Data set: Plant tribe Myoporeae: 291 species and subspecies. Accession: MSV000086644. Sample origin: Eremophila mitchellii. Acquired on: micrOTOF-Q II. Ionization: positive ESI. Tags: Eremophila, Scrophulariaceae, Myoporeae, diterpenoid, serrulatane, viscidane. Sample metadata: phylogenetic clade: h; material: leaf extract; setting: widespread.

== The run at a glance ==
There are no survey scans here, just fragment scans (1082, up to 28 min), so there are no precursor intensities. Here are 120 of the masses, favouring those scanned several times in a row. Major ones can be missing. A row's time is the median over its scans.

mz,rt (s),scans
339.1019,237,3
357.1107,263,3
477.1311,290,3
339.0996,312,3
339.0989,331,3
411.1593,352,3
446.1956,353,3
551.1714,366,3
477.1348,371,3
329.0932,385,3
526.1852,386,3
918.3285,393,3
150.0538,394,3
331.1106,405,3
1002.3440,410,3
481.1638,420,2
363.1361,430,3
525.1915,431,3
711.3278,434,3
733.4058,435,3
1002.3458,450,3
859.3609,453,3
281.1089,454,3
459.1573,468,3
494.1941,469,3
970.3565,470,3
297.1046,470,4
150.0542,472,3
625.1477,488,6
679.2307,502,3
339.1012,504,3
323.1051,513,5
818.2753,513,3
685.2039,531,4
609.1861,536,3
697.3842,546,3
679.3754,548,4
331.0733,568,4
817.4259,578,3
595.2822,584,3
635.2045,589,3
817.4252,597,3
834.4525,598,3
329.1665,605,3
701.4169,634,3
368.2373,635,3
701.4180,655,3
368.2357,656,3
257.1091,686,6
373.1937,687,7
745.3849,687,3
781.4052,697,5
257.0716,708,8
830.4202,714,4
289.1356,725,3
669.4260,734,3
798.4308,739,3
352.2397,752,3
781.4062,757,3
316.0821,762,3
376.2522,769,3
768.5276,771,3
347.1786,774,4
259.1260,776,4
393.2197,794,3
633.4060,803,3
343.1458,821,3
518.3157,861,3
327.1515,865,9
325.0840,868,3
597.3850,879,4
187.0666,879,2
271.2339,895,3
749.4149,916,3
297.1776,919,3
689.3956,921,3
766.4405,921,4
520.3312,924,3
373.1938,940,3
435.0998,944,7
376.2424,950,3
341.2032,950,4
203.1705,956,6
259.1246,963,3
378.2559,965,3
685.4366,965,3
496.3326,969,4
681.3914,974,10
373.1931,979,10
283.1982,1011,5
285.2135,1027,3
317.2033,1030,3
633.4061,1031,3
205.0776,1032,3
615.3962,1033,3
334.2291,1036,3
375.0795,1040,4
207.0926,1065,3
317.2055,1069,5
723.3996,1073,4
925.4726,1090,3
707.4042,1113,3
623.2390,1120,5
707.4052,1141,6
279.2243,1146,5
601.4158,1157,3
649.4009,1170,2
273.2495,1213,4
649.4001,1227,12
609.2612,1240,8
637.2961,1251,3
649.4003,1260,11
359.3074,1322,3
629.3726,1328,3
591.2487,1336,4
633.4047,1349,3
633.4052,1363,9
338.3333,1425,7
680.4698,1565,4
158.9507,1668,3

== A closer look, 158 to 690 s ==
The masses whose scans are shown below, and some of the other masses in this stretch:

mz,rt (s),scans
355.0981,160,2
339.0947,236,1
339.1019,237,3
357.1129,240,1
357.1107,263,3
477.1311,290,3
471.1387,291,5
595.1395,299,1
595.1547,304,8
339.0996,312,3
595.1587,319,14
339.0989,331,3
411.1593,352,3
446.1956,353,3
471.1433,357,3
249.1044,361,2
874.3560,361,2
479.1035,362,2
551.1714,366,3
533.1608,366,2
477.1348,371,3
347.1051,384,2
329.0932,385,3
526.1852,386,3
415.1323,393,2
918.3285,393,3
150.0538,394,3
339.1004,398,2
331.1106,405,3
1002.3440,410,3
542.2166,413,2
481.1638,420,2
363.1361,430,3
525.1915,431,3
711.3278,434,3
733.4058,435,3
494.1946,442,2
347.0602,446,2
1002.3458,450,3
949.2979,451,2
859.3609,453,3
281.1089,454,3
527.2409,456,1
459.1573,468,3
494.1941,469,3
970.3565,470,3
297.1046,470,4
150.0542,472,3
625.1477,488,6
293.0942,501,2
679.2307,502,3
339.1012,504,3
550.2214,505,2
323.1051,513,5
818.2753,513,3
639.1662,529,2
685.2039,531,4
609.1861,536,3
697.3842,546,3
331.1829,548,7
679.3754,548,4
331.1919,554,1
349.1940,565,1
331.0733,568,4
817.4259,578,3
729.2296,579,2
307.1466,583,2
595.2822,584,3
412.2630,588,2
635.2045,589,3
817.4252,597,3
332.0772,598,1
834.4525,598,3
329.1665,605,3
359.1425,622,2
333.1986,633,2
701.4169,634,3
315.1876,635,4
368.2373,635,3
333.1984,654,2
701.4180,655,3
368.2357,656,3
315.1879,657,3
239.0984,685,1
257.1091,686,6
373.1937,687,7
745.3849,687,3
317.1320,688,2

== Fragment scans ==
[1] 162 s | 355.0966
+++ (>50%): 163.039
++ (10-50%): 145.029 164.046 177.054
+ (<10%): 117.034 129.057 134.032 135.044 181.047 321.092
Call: [M+H]+ of C16H18O9: Chlorogenic Acid, O=C(C=Cc1ccc(O)c(O)c1)OC1CC(O)(C(=O)O)CC(O)C1O, or an isomer much like it. Likely class: Cinnamic acids and derivatives.
Ranked candidates for C16H18O9 [M+H]+:
  Chlorogenic Acid, O=C(C=Cc1ccc(O)c(O)c1)OC1CC(O)(C(=O)O)CC(O)C1O, p=0.42
  Cryptochlorogenic acid, O=C(C=Cc1ccc(O)c(O)c1)OC1C(O)CC(O)(C(=O)O)CC1O, p=0.04
  none of these, p=0.54
Peak assignments:
  177.054 C10H9O3+
  163.039 C9H7O3+
  145.029 C9H5O2+

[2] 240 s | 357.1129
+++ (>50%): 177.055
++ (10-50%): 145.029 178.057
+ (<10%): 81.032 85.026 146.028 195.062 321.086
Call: C16H21O9+; most likely C16H20O9 as [M+H]+. No structure assigned. Likely class: Cinnamic acids and derivatives.
Ranked candidates for C16H20O9 [M+H]+:
  Feruloyl Hexoside, COc1cc(C=CC(=O)OC2OC(CO)C(O)C(O)C2O)ccc1O, p=0.20
  HY-N2723, COc1cc(C=CC(=O)OCC2OC(O)C(O)C(O)C2O)ccc1O, p=0.08
  none of these, p=0.72
Peak assignments:
  177.055 C10H9O3+
  145.029 C9H5O2+

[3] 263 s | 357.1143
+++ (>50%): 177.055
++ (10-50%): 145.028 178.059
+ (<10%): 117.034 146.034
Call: C16H21O9+; most likely C16H20O9 as [M+H]+. No structure assigned. Likely class: Cinnamic acids and derivatives.
Ranked candidates for C16H20O9 [M+H]+:
  Feruloyl Hexoside, COc1cc(C=CC(=O)OC2OC(CO)C(O)C(O)C2O)ccc1O, p=0.20
  HY-N2723, COc1cc(C=CC(=O)OCC2OC(O)C(O)C(O)C2O)ccc1O, p=0.08
  none of these, p=0.72
Peak assignments:
  177.055 C10H9O3+
  145.028 C9H5O2+

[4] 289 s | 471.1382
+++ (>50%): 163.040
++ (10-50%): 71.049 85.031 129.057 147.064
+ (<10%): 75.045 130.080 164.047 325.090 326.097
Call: Reads as metal adduct ion.

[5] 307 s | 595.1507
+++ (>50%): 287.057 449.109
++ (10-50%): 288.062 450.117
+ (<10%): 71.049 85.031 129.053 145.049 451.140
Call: C30H27O13+; most likely C30H26O13 as [M+H]+. No structure assigned. Likely class: Flavonoids.
Ranked candidates for C30H26O13 [M+H]+:
  Tiliroside, O=C(C=Cc1ccc(O)cc1)OCC1OC(Oc2c(-c3ccc(O)cc3)oc3cc(O)cc(O)c3c2=O)C(O)C(O)C1O, p=0.10
  buddlenoid A, O=C(C=Cc1ccc(O)cc1)OCC1OC(Oc2cc(O)c3c(=O)c(O)c(-c4ccc(O)cc4)oc3c2)C(O)C(O)C1O, p=0.05
  O=C(C=Cc1ccc(O)cc1)OCC1OC(Oc2cc3c(O)cc(=O)cc-3oc2-c2ccc(O)c(O)c2)C(O)C(O)C1O, p=0.04
  7-O-(4-Hydroxycinnamoyl) astragalin, O=C(C=Cc1ccc(O)cc1)Oc1cc(O)c2c(=O)c(OC3OC(CO)C(O)C(O)C3O)c(-c3ccc(O)cc3)oc2c1, p=0.03
  none of these, p=0.78
Peak assignments:
  449.109 C21H21O11+
  287.057 C15H11O6+
  129.053 C6H9O3+
  71.049 C4H7O+

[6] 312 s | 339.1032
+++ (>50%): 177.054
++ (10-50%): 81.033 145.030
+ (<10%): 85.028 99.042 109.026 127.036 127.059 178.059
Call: [M+H-H2O]+ of C16H20O9; a weak lead is HY-N2723, COc1cc(C=CC(=O)OCC2OC(O)C(O)C(O)C2O)ccc1O or something close to it. Likely class: Cinnamic acids and derivatives.
Ranked candidates for C16H20O9 [M+H-H2O]+:
  HY-N2723, COc1cc(C=CC(=O)OCC2OC(O)C(O)C(O)C2O)ccc1O, p=0.10
  Feruloyl Hexoside, COc1cc(C=CC(=O)OC2OC(CO)C(O)C(O)C2O)ccc1O, p=0.10
  none of these, p=0.80
Peak assignments:
  177.054 C10H9O3+
  145.030 C9H5O2+
  85.028 C4H5O2+
  81.033 C5H5O+

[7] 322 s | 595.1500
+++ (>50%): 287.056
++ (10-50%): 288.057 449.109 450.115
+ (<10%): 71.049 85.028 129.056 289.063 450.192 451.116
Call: C30H27O13+; most likely C30H26O13 as [M+H]+. No structure assigned. Likely class: Flavonoids.
Ranked candidates for C30H26O13 [M+H]+:
  Tiliroside, O=C(C=Cc1ccc(O)cc1)OCC1OC(Oc2c(-c3ccc(O)cc3)oc3cc(O)cc(O)c3c2=O)C(O)C(O)C1O, p=0.10
  buddlenoid A, O=C(C=Cc1ccc(O)cc1)OCC1OC(Oc2cc(O)c3c(=O)c(O)c(-c4ccc(O)cc4)oc3c2)C(O)C(O)C1O, p=0.05
  O=C(C=Cc1ccc(O)cc1)OCC1OC(Oc2cc3c(O)cc(=O)cc-3oc2-c2ccc(O)c(O)c2)C(O)C(O)C1O, p=0.04
  7-O-(4-Hydroxycinnamoyl) astragalin, O=C(C=Cc1ccc(O)cc1)Oc1cc(O)c2c(=O)c(OC3OC(CO)C(O)C(O)C3O)c(-c3ccc(O)cc3)oc2c1, p=0.03
  none of these, p=0.78
Peak assignments:
  449.109 C21H21O11+
  287.056 C15H11O6+
  129.056 C6H9O3+
  85.028 C4H5O2+

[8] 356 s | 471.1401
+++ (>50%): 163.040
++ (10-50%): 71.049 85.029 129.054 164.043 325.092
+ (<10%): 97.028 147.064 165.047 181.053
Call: Reads as metal adduct ion.

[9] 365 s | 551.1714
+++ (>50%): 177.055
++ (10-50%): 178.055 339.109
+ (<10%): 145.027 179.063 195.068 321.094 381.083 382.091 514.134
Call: Tentative composition C26H31O13+. Another ion of the same compound would help confirm this.
Peak assignments:
  339.109 C16H19O8+
  321.094 C16H17O7+
  177.055 C10H9O3+

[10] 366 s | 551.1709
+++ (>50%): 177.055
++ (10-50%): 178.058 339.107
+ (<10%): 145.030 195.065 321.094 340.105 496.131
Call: Tentative composition C26H31O13+. Another ion of the same compound would help confirm this.
Peak assignments:
  339.107 C16H19O8+
  321.094 C16H17O7+
  195.065 C10H11O4+
  177.055 C10H9O3+

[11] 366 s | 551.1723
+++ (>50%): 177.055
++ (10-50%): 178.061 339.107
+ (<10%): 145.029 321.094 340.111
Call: Tentative composition C26H31O13+. Another ion of the same compound would help confirm this.
Peak assignments:
  339.107 C16H19O8+
  321.094 C16H17O7+
  177.055 C10H9O3+

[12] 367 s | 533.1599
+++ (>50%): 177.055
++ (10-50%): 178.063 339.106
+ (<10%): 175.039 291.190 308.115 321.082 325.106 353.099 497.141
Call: C26H29O12+; most likely C26H28O12 as [M+H]+. No structure assigned. Likely class: Cinnamic acids and derivatives. A better scan would help confirm this.
Peak assignments:
  497.141 C26H25O10+
  353.099 C20H17O6+
  339.106 C16H19O8+
  325.106 C19H17O5+
  321.082 C12H17O10+
  177.055 C10H9O3+
  175.039 C10H7O3+

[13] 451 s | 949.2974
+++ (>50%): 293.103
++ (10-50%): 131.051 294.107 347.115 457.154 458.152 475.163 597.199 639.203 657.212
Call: Tentative composition C44H53O23+.
Ranked candidates for C44H52O23 [M+H]+:
  COc1cc(C2Oc3cc(O)cc(OC4OC(CO)C(O)C(O)C4O)c3C=C2OC2OC(COC3OC(C)C(OC(=O)C=Cc4ccc(O)cc4)C(O)C3O)C(O)C(O)C2O)cc(OC)c1O, p=0.15
  none of these, p=0.85
Peak assignments:
  293.103 C15H17O6+

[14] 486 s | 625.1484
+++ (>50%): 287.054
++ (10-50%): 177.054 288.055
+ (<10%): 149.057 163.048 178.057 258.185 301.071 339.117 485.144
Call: C31H29O14+; most likely C31H28O14 as [M+H]+. No structure assigned. Likely class: Flavonoids.
Ranked candidates for C31H28O14 [M+H]+:
  Buddlenoid b, COc1cc(C=CC(=O)OCC2OC(Oc3cc(O)c4c(=O)c(O)c(-c5ccc(O)cc5)oc4c3)C(O)C(O)C2O)ccc1O, p=0.10
  COc1cc(C=CC(=O)OCC2OC(Oc3cc(O)c4c(=O)cc(-c5ccc(O)c(O)c5)oc4c3)C(O)C(O)C2O)ccc1O, p=0.04
  none of these, p=0.86
Peak assignments:
  339.117 C27H15+
  301.071 C16H13O6+
  287.054 C15H11O6+
  177.054 C10H9O3+

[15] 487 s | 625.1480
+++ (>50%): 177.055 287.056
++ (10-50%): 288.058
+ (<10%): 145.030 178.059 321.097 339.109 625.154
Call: [M+H]+ of C31H28O14; a weak lead is COc1cc(C=CC(=O)OCC2OC(Oc3cc(O)c4c(=O)cc(-c5ccc(O)c(O)c5)oc4c3)C(O)C(O)C2O)ccc1O or something close to it. Likely class: Flavonoids.
Ranked candidates for C31H28O14 [M+H]+:
  COc1cc(C=CC(=O)OCC2OC(Oc3cc(O)c4c(=O)cc(-c5ccc(O)c(O)c5)oc4c3)C(O)C(O)C2O)ccc1O, p=0.11
  none of these, p=0.89
Peak assignments:
  625.154 C31H29O14+ (precursor)
  339.109 C16H19O8+
  287.056 C15H11O6+
  177.055 C10H9O3+

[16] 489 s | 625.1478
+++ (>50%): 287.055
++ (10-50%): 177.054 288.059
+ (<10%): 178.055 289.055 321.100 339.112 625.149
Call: C31H29O14+; most likely C31H28O14 as [M+H]+. No structure assigned. Likely class: Flavonoids.
Ranked candidates for C31H28O14 [M+H]+:
  Buddlenoid b, COc1cc(C=CC(=O)OCC2OC(Oc3cc(O)c4c(=O)c(O)c(-c5ccc(O)cc5)oc4c3)C(O)C(O)C2O)ccc1O, p=0.10
  COc1cc(C=CC(=O)OCC2OC(Oc3cc(O)c4c(=O)cc(-c5ccc(O)c(O)c5)oc4c3)C(O)C(O)C2O)ccc1O, p=0.04
  none of these, p=0.86
Peak assignments:
  625.149 C31H29O14+ (precursor)
  287.055 C15H11O6+
  177.054 C10H9O3+

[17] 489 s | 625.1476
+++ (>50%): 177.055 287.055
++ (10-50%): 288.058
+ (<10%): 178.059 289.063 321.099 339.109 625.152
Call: [M+H]+ of C31H28O14; a weak lead is COc1cc(C=CC(=O)OCC2OC(Oc3cc(O)c4c(=O)cc(-c5ccc(O)c(O)c5)oc4c3)C(O)C(O)C2O)ccc1O or something close to it. Likely class: Flavonoids.
Ranked candidates for C31H28O14 [M+H]+:
  COc1cc(C=CC(=O)OCC2OC(Oc3cc(O)c4c(=O)cc(-c5ccc(O)c(O)c5)oc4c3)C(O)C(O)C2O)ccc1O, p=0.11
  none of these, p=0.89
Peak assignments:
  625.152 C31H29O14+ (precursor)
  339.109 C16H19O8+
  287.055 C15H11O6+
  177.055 C10H9O3+

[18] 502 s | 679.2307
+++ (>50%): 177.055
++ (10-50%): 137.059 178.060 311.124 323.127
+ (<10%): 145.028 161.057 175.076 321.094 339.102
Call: The ion is C36H39O13+.
Peak assignments:
  339.102 C23H15O3+
  323.127 C20H19O4+
  311.124 C19H19O4+
  177.055 C10H9O3+
  175.076 C11H11O2+
  145.028 C9H5O2+
  137.059 C8H9O2+

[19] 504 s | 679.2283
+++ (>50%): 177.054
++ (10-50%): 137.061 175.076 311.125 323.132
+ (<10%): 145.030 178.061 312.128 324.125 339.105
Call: Tentative composition C32H39O16+. A better scan would help confirm this.
Peak assignments:
  323.132 C13H23O9+
  311.125 C19H19O4+
  177.054 C10H9O3+
  175.076 C11H11O2+
  145.030 C9H5O2+
  137.061 C8H9O2+

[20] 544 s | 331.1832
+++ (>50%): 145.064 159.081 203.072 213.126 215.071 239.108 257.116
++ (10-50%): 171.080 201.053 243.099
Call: Probably not a sample metabolite as such: calcium adduct ion, CaC15H31O5+.

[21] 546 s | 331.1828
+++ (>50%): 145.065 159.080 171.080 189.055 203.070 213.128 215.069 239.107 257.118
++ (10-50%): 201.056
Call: Probably not a sample metabolite as such: calcium adduct ion, CaC15H31O5+.

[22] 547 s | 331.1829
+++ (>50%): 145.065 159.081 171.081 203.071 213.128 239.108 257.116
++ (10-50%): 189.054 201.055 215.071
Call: Probably not a sample metabolite as such: calcium adduct ion, CaC15H31O5+.

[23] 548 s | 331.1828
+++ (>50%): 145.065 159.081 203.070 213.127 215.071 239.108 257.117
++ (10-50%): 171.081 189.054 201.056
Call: Probably not a sample metabolite as such: calcium adduct ion, CaC15H31O5+.

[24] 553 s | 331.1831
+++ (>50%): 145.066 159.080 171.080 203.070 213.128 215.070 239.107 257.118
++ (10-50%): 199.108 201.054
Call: Probably not a sample metabolite as such: calcium adduct ion, CaC15H31O5+.

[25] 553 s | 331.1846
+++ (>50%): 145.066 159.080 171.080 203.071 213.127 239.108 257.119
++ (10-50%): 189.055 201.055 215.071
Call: Probably not a sample metabolite as such: calcium adduct ion, CaC15H31O5+.

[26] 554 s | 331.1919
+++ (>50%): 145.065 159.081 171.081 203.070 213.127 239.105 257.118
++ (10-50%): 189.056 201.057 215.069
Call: The ion is C20H27O4+.
Ranked candidates for C20H28O5 [M+H-H2O]+:
  CC(=CCCC(C)C1c2cc(C(=O)O)cc(O)c2C(C)CC1O)CO (in silico), p=0.14
  none of these, p=0.86
Peak assignments:
  257.118 C16H17O3+
  215.069 C13H11O3+
  213.127 C15H17O+
  203.070 C12H11O3+
  201.057 C12H9O3+
  189.056 C11H9O3+
  171.081 C12H11O+
  159.081 C11H11O+
  145.065 C10H9O+

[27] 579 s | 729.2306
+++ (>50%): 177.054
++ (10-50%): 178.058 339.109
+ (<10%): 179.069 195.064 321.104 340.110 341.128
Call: Tentative composition C32H41O19+.
Peak assignments:
  339.109 C16H19O8+
  195.064 C10H11O4+
  179.069 C10H11O3+
  177.054 C10H9O3+

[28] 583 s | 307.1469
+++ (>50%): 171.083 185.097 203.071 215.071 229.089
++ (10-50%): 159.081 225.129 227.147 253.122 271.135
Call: Probably not a sample metabolite as such: calcium adduct ion, CaC15H25NO3+.

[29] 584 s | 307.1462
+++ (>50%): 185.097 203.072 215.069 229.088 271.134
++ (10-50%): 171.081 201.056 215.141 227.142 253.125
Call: Probably not a sample metabolite as such: calcium adduct ion, CaC15H25NO3+.

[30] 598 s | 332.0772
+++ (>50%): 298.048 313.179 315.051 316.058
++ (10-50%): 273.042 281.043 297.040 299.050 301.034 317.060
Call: Tentative composition C16H14NO7+.
Peak assignments:
  315.051 C16H11O7+
  301.034 C15H9O7+
  297.040 C16H9O6+
  273.042 C14H9O6+

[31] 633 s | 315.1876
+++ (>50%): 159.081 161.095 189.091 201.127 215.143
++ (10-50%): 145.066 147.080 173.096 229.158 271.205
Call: Probably not a sample metabolite as such: calcium adduct ion, CaC15H31O4+.

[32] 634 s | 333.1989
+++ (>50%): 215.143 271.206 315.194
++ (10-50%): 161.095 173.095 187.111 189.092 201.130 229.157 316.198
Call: Probably not a sample metabolite as such: calcium adduct ion, CaC18H31NO2+.

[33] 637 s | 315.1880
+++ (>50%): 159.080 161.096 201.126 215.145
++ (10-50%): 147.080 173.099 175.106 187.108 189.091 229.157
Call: Probably not a sample metabolite as such: calcium adduct ion, CaC15H31O4+.

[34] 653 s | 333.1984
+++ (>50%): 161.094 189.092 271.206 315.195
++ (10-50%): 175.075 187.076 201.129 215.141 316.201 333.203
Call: Probably not a sample metabolite as such: calcium adduct ion, CaC18H31NO2+.

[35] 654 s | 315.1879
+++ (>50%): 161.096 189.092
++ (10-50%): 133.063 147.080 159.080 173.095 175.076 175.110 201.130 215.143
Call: Probably not a sample metabolite as such: calcium adduct ion, CaC15H31O4+.

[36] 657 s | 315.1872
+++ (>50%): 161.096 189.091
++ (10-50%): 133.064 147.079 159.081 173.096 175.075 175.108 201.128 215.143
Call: Probably not a sample metabolite as such: calcium adduct ion, CaC15H31O4+.

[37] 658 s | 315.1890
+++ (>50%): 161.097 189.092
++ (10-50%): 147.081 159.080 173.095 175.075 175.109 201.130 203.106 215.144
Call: Probably not a sample metabolite as such: calcium adduct ion, CaC15H31O4+.

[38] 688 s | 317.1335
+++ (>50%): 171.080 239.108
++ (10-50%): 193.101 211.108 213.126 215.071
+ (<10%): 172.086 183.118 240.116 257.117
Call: Tentative composition C16H22NaO5+. The call may need more than this one scan.
Peak assignments:
  239.108 C16H15O2+
  215.071 C13H11O3+
  211.108 C13H16NaO+
  193.101 C15H13+
  183.118 C14H15+

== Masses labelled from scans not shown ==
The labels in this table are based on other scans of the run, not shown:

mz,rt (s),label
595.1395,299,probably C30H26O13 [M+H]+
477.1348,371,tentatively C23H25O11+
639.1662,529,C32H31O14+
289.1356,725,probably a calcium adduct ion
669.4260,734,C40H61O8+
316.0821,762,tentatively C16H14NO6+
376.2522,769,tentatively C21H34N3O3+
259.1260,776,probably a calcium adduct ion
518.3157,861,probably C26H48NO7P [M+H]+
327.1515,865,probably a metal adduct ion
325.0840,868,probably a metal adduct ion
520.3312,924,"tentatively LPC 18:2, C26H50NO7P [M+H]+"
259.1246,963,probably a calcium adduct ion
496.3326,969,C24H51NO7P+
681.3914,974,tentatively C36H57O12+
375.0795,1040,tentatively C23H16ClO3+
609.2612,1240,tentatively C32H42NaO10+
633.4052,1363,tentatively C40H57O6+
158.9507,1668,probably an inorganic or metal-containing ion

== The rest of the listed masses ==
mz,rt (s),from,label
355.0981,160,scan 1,"Chlorogenic Acid or an isomer, C16H18O9 [M+H]+"
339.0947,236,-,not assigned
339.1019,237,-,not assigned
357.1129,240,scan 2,probably C16H20O9 [M+H]+
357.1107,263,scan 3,probably C16H20O9 [M+H]+
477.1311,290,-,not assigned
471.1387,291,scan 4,probably a metal adduct ion
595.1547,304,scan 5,probably C30H26O13 [M+H]+
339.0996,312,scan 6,"tentatively HY-N2723 or an isomer, C16H20O9 [M+H-H2O]+"
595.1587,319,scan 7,probably C30H26O13 [M+H]+
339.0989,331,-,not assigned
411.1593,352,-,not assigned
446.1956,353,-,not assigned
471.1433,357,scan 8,probably a metal adduct ion
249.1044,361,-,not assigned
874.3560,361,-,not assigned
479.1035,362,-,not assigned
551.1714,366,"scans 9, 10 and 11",tentatively C26H31O13+
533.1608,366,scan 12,probably C26H28O12 [M+H]+
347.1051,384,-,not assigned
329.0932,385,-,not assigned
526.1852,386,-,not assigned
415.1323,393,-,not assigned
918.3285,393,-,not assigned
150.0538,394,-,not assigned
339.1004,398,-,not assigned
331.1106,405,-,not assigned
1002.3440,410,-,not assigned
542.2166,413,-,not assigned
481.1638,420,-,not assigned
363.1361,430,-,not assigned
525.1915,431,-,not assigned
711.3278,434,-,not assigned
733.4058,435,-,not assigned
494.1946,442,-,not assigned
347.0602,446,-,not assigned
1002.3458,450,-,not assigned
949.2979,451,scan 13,tentatively C44H53O23+
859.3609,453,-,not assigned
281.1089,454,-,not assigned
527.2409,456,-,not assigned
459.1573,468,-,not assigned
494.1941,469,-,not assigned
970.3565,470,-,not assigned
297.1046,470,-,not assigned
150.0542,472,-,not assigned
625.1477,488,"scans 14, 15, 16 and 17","tentatively COc1cc(C=CC(=O)OCC2OC(Oc3cc(O)c4c(=O)cc(-c5ccc(O)c(O)c5)oc4c3)C(O)C(O)C2O)ccc1O or an isomer, C31H28O14 [M+H]+"
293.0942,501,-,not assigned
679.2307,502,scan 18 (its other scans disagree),C36H39O13+
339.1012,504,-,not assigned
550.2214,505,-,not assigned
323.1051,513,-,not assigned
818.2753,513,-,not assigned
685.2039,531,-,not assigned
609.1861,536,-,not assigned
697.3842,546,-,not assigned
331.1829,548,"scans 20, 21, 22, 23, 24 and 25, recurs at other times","probably a calcium adduct ion (perhaps background, or a peak's tail)"
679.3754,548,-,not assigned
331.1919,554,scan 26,C20H27O4+
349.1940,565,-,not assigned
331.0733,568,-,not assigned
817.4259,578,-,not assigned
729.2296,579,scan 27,tentatively C32H41O19+
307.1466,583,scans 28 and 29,probably a calcium adduct ion
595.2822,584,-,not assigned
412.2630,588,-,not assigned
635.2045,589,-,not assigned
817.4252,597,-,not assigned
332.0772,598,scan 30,tentatively C16H14NO7+
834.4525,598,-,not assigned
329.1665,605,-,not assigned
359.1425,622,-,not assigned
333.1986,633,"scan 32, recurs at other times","probably a calcium adduct ion (perhaps background, or a peak's tail)"
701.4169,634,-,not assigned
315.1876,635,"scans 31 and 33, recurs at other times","probably a calcium adduct ion (perhaps background, or a peak's tail)"
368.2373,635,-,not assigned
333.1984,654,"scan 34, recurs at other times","probably a calcium adduct ion (perhaps background, or a peak's tail)"
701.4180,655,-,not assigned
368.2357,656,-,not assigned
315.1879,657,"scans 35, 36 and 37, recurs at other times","probably a calcium adduct ion (perhaps background, or a peak's tail)"
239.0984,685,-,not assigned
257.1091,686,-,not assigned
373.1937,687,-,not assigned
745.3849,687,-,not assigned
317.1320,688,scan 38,tentatively C16H22NaO5+
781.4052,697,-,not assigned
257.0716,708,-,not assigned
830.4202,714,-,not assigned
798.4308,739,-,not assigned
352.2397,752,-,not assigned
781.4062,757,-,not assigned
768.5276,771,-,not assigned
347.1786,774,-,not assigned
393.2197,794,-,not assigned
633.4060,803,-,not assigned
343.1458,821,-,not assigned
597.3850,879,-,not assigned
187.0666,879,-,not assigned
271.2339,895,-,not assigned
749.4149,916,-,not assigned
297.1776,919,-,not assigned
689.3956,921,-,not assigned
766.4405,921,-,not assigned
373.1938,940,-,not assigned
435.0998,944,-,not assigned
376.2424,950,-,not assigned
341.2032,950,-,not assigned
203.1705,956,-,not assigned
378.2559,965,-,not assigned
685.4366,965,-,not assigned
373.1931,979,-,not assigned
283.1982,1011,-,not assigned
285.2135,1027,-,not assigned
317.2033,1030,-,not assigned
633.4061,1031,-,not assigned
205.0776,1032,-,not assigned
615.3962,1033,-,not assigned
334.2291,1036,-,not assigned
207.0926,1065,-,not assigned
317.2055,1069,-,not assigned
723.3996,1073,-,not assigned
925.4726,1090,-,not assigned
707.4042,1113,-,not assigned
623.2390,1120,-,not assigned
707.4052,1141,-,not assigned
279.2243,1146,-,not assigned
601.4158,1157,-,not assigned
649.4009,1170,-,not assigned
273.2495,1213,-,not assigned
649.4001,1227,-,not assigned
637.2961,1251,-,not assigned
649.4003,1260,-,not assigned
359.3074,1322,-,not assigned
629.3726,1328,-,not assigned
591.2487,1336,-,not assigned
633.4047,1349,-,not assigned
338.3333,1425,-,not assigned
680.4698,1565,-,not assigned